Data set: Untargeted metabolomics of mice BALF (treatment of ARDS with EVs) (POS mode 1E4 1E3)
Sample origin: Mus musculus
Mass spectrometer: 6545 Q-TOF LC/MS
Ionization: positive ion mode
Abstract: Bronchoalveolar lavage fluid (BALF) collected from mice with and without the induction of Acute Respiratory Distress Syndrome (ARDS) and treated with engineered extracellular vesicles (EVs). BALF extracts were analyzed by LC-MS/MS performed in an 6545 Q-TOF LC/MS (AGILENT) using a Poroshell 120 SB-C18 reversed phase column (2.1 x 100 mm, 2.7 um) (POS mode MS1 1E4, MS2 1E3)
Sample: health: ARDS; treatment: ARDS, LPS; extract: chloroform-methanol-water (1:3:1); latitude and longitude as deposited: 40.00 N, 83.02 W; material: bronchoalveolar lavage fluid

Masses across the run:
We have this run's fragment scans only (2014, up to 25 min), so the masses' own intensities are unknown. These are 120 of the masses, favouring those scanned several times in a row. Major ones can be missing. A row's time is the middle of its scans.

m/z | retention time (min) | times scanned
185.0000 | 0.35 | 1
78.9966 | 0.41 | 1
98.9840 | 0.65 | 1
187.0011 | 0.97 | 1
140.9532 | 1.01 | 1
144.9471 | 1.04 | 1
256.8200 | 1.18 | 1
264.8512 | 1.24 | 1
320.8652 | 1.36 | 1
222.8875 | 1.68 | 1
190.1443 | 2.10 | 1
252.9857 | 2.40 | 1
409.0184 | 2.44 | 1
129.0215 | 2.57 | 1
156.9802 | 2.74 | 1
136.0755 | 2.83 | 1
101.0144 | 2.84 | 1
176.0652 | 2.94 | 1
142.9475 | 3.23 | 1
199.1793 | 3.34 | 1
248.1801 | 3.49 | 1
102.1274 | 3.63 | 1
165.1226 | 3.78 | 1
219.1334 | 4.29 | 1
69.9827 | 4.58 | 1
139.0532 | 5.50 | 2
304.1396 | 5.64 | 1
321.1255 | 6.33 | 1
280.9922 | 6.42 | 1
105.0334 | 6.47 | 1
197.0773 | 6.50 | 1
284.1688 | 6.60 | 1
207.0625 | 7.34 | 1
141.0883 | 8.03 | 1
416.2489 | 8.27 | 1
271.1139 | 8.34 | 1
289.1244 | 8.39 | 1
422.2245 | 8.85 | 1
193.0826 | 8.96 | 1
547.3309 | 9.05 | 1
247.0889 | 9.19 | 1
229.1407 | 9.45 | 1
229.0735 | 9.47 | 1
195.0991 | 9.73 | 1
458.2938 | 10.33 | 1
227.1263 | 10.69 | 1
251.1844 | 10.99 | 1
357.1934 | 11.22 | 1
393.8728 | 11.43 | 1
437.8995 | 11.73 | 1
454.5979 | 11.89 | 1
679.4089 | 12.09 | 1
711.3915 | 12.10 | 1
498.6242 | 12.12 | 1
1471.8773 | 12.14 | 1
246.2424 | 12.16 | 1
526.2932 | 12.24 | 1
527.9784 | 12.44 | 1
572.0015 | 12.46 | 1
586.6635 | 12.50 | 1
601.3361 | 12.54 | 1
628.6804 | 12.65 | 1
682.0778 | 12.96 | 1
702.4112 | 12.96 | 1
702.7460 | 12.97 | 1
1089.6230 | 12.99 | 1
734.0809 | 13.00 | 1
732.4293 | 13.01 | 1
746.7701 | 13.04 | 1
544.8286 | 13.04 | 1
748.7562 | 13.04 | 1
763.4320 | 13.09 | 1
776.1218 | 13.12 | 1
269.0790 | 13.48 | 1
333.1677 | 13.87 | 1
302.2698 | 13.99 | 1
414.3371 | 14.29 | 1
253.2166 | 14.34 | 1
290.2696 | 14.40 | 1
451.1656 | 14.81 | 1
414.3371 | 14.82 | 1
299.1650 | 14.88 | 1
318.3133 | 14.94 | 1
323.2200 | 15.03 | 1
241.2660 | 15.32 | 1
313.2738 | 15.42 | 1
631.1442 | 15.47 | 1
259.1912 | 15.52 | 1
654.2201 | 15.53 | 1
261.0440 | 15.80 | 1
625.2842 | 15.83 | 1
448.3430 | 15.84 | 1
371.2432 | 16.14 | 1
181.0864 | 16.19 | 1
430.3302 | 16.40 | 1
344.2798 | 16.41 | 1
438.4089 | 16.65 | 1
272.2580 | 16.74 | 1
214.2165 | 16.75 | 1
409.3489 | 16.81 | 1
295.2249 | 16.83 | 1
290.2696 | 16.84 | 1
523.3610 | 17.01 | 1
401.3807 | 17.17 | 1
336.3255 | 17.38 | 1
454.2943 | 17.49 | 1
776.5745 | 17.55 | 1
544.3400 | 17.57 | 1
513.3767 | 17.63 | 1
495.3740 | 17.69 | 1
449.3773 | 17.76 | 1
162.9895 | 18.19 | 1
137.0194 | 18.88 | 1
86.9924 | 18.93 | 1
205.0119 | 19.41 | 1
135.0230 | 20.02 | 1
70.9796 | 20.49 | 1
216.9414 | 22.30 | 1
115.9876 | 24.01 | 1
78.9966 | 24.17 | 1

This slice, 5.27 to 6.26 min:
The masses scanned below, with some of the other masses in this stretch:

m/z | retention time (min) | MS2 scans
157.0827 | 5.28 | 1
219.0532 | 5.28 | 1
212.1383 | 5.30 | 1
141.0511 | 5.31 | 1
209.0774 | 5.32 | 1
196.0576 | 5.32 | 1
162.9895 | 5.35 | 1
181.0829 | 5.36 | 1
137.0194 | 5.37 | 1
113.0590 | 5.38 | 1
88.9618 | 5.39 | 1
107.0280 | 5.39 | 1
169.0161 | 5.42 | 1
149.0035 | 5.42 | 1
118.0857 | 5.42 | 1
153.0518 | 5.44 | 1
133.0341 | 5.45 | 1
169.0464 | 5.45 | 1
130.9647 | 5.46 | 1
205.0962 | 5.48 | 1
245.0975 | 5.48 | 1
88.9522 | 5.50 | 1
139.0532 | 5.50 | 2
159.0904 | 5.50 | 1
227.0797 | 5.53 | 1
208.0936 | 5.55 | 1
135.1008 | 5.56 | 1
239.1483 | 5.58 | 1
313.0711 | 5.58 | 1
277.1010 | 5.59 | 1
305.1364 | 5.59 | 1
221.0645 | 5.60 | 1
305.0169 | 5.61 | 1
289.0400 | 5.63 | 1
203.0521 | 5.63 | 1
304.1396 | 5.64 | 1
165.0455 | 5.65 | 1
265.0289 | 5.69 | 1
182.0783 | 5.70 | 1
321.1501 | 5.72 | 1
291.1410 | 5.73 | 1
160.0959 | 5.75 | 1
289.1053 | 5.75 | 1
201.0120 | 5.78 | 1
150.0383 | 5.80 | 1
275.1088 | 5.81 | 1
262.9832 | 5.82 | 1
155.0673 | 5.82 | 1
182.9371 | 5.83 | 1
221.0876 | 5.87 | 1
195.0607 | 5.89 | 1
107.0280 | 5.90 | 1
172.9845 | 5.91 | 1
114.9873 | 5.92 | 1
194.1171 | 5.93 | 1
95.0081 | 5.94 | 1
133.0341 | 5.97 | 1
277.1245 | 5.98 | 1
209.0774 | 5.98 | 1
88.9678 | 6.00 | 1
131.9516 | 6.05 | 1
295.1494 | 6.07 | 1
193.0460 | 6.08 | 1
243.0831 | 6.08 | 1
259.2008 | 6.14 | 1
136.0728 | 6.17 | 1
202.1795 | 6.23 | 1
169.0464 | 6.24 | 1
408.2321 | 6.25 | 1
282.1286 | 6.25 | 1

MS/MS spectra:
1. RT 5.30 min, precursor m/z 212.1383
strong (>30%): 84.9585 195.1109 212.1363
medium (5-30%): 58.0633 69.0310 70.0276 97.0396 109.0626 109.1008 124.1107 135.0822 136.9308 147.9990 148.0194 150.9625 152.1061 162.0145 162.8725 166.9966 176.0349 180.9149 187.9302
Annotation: Mass differences fit NH3 to 195.1109.

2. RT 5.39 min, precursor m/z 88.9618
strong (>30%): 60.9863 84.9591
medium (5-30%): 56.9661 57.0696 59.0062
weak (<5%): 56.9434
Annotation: Likely inorganic or metal-containing ion. Confidence 0.80.

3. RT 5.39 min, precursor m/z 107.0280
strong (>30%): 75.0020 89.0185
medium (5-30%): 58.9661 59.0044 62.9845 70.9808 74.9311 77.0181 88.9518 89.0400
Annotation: Mass differences fit H2O to 89.0185, CH2O to 77.0181, CH4O to 75.0020.

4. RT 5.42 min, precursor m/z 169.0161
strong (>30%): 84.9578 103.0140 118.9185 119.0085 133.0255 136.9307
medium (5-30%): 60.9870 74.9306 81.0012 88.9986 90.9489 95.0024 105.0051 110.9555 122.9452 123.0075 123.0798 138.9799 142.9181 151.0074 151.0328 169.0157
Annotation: Likely calcium adduct ion: CaC3H12NO2Cl+. Confidence 0.57.

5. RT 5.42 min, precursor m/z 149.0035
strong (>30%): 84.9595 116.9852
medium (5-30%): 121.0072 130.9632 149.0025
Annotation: Likely inorganic or metal-containing ion. Confidence 0.80.

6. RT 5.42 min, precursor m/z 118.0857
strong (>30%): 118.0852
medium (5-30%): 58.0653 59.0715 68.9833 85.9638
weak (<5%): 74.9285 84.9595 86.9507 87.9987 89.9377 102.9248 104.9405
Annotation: Ion formula C5H12NO2+; adduct and structure open.

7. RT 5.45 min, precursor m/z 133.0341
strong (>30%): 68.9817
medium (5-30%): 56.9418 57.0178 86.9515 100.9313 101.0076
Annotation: Likely magnesium adduct ion: MgC3H9O4+. Confidence 0.74.

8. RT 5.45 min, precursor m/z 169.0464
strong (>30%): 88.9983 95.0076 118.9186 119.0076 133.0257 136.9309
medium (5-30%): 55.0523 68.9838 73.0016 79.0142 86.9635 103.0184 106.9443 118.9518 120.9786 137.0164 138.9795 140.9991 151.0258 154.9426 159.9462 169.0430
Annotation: Mass differences fit 2 H2O to 133.0257.

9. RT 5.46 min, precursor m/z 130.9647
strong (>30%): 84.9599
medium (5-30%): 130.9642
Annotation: Likely inorganic or metal-containing ion. A better scan would help confirm this. Confidence 0.76.

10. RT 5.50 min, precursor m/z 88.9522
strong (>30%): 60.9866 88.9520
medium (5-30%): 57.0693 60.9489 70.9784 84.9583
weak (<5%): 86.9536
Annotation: Likely inorganic or metal-containing ion. Confidence 0.80.

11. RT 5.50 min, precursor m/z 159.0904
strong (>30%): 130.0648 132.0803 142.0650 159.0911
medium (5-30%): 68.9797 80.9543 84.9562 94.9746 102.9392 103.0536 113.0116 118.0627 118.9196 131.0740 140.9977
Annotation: Likely formula C10H10N2 ([M+H]+, ion C10H11N2+). A better scan would help confirm this. Confidence 0.76.
Fragment ions:
  159.0911: C10H11N2+ (precursor)
  142.0650: C10H8N+
  132.0803: C9H10N+
  130.0648: C9H8N+
  103.0536: C8H7+
Candidates for C10H10N2 [M+H]+, with the chance of each:
  1,2,3,4-tetrahydropyrrolo[2,3-b]indole, c1ccc2c3c([nH]c2c1)NCC3 (0.13)
  other (0.87)

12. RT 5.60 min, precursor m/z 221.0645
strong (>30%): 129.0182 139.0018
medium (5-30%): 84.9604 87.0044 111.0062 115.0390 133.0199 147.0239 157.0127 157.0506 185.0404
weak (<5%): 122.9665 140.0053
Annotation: Likely formula C8H12O7 ([M+H]+, ion C8H13O7+). Confidence 0.95. Likely class: Carboxylic acids and derivatives.
Fragment ions:
  157.0506: C7H9O4+
  157.0127: C6H5O5+
  129.0182: C5H5O4+
  115.0390: C5H7O3+
  111.0062: C5H3O3+
Candidates for C8H12O7 [M+H]+, with the chance of each:
  2-(2-ethoxy-2-oxoethyl)-2-hydroxybutanedioic acid, CCOC(=O)CC(O)(CC(=O)O)C(=O)O (0.40)
  Citronensauredimethylester, COC(=O)CC(O)(CC(=O)OC)C(=O)O (0.04)
  3-ethoxycarbonyl-3-hydroxypentanedioic acid, CCOC(=O)C(O)(CC(=O)O)CC(=O)O (0.03)
  other (0.53)

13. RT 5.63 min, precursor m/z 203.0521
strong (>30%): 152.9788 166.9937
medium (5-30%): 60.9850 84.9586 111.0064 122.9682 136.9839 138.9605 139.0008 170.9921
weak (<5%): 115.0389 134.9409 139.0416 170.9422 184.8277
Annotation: Tentative composition C8H11O6+. Another ion of the same compound would help confirm this. Much of the strong signal is not assigned to this ion.

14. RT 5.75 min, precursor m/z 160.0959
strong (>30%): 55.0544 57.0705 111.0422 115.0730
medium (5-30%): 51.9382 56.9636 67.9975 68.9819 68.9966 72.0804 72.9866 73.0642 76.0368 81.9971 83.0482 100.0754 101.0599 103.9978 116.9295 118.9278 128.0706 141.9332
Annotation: Ion formula C7H14NO3+; adduct and structure open. Confidence 0.93.
Fragment ions:
  128.0706: C6H10NO2+
  111.0422: C6H7O2+
  101.0599: C5H9O2+
  100.0754: C5H10NO+
  83.0482: C5H7O+
  73.0642: C4H9O+
  72.0804: C4H10N+
  68.9966: C3HO2+
  57.0705: C4H9+
  55.0544: C4H7+

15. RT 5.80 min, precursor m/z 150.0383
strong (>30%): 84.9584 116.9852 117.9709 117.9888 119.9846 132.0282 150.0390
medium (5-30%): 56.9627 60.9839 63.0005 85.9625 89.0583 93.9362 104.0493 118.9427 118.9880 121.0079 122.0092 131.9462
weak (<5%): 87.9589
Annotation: Mass differences fit H2O to 132.0282.

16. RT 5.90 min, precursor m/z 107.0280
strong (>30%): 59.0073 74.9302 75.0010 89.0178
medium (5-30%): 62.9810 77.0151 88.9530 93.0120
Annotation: Mass differences fit H2O to 89.0178, CH4O to 75.0010.

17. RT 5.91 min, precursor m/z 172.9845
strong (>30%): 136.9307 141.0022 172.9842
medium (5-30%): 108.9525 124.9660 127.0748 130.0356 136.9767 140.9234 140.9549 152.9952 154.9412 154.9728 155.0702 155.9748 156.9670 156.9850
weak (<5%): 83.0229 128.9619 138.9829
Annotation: Likely inorganic or metal-containing ion. A better scan would help confirm this. Confidence 0.78.

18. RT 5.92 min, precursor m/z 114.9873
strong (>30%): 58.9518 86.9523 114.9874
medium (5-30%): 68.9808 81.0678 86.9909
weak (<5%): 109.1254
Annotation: Likely inorganic or metal-containing ion. Confidence 0.80.

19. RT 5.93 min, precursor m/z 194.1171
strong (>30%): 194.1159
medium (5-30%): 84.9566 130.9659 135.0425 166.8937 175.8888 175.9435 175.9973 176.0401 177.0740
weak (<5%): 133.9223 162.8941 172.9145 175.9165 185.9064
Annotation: Tentative composition C11H16NO2+. A better scan would help confirm this.

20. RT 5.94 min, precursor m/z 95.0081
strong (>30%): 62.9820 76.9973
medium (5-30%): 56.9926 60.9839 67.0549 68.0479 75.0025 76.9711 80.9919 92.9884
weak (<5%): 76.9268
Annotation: Mass differences fit H2O to 76.9973, HF to 75.0025, CH4O to 62.9820.

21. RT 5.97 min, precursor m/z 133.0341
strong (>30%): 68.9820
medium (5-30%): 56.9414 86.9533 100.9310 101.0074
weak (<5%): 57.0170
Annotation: Likely magnesium adduct ion: MgC3H9O4+. Confidence 0.74.

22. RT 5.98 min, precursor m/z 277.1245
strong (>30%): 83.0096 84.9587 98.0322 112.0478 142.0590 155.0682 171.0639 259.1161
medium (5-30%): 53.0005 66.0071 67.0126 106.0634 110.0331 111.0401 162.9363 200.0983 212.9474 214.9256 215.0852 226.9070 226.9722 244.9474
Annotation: Candidate ion formulas, none certain: C10H22NaO7+ 0.09.

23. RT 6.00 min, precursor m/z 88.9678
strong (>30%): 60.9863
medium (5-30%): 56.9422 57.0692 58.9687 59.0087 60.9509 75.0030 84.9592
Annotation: Likely inorganic or metal-containing ion. Confidence 0.80.

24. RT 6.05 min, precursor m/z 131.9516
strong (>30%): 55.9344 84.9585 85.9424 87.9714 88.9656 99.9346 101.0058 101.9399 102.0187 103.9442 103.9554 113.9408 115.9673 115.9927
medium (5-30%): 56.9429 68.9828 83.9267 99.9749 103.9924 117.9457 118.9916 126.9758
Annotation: Likely inorganic or metal-containing ion. A better scan would help confirm this. Confidence 0.78.

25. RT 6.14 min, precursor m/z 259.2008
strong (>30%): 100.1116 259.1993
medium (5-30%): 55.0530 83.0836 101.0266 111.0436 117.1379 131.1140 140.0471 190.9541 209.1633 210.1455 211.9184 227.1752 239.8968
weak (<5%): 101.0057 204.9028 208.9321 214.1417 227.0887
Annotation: Likely formula C13H26N2O3 ([M+H]+, ion C13H27N2O3+). Confidence 0.93. Likely class: Fatty Acyls.
Fragment ions:
  259.1993: C13H27N2O3+ (precursor)
  227.1752: C12H23N2O2+
  214.1417: C11H20NO3+
  209.1633: C12H21N2O+
  117.1379: C6H17N2+
  111.0436: C6H7O2+
  100.1116: C6H14N+
  83.0836: C6H11+
  55.0530: C4H7+
Candidates for C13H26N2O3 [M+H]+, with the chance of each:
  7-(6-aminohexylamino)-7-oxoheptanoic acid, NCCCCCCNC(=O)CCCCCC(=O)O (0.47)
  methyl 6-(6-aminohexylamino)-6-oxohexanoate, COC(=O)CCCCC(=O)NCCCCCCN (0.10)
  other (0.43)

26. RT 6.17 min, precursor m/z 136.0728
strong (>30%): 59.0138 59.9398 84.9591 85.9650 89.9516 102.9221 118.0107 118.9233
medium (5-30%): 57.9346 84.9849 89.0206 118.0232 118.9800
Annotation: Ion formula C6H11NNaO+; adduct and structure open. Another ion of the same compound would help confirm this. Much of the strong signal is not assigned to this ion.

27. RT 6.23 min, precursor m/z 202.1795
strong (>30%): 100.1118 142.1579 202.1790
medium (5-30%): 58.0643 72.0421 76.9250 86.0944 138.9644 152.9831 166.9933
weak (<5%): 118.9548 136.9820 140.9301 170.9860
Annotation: Likely formula C11H23NO2 ([M+H]+, ion C11H24NO2+). Confidence 0.96. Likely class: Carboxylic acids and derivatives.
Fragment ions:
  202.1790: C11H24NO2+ (precursor)
  142.1579: C9H20N+
  100.1118: C6H14N+
  86.0944: C5H12N+
  58.0643: C3H8N+

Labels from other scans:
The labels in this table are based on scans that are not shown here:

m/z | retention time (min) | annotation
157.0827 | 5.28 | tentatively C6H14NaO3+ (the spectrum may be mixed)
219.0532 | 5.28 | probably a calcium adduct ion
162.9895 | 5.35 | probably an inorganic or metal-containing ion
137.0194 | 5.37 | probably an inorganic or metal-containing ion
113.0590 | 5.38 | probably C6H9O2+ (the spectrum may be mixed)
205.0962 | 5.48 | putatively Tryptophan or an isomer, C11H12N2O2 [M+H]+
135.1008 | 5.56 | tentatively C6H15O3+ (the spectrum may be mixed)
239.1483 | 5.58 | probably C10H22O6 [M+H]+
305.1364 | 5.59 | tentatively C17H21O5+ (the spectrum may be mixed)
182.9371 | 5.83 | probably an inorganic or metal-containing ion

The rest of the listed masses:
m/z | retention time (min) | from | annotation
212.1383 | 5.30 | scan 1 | unknown
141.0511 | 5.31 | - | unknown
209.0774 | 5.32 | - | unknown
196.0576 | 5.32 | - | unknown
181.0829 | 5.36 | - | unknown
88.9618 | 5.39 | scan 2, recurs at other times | probably an inorganic or metal-containing ion (perhaps background, or a peak's tail)
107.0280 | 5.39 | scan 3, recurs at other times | unknown (perhaps background, or a peak's tail)
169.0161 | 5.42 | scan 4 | probably a calcium adduct ion
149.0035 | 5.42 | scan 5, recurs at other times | probably an inorganic or metal-containing ion (perhaps background, or a peak's tail)
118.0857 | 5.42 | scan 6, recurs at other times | probably C5H12NO2+ (perhaps background, or a peak's tail)
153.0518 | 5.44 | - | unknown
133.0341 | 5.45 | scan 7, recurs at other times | probably a magnesium adduct ion (perhaps background, or a peak's tail)
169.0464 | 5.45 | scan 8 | unknown
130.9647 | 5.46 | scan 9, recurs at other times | probably an inorganic or metal-containing ion (perhaps background, or a peak's tail)
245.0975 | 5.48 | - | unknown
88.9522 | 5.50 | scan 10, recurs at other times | probably an inorganic or metal-containing ion (perhaps background, or a peak's tail)
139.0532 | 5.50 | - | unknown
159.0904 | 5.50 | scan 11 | probably C10H10N2 [M+H]+
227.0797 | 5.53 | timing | probably [M+Na]+ of the molecule that gives 205.0962 (putatively Tryptophan or an isomer)
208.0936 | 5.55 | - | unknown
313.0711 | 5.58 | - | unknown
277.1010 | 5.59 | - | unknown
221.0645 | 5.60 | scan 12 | probably C8H12O7 [M+H]+
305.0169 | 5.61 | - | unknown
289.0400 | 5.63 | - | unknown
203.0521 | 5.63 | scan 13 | tentatively C8H11O6+ (the spectrum may be mixed)
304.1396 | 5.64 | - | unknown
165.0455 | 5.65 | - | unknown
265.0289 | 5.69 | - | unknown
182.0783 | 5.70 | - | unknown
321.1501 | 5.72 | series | probably an ethoxylated polymer, one of a series with steps of C2H4O
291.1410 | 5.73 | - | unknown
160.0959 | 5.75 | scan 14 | C7H14NO3+
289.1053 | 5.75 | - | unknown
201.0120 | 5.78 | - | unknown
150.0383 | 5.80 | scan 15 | unknown
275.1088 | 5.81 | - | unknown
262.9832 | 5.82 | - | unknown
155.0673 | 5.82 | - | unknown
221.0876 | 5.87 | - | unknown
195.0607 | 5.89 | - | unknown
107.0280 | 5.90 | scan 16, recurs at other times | unknown (perhaps background, or a peak's tail)
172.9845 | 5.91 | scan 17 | probably an inorganic or metal-containing ion
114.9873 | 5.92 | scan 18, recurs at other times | probably an inorganic or metal-containing ion (perhaps background, or a peak's tail)
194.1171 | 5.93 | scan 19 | tentatively C11H16NO2+
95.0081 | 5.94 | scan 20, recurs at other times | unknown (perhaps background, or a peak's tail)
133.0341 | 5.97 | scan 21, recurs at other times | probably a magnesium adduct ion (perhaps background, or a peak's tail)
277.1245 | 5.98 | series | probably an ethoxylated polymer, one of a series with steps of C2H4O
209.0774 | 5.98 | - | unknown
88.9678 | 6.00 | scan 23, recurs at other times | probably an inorganic or metal-containing ion (perhaps background, or a peak's tail)
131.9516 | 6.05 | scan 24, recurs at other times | probably an inorganic or metal-containing ion (perhaps background, or a peak's tail)
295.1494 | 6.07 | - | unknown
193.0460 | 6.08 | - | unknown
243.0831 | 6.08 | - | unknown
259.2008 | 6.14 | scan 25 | probably C13H26N2O3 [M+H]+
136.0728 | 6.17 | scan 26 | probably C6H11NNaO+ (the spectrum may be mixed)
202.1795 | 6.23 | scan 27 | probably C11H23NO2 [M+H]+
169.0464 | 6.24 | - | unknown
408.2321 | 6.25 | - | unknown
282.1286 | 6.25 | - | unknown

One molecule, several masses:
- At 5.48 min, 2 masses probably come from one molecule, putatively Tryptophan or an isomer (C11H12N2O2): 205.0962 [M+H]+ and 227.0797 [M+Na]+.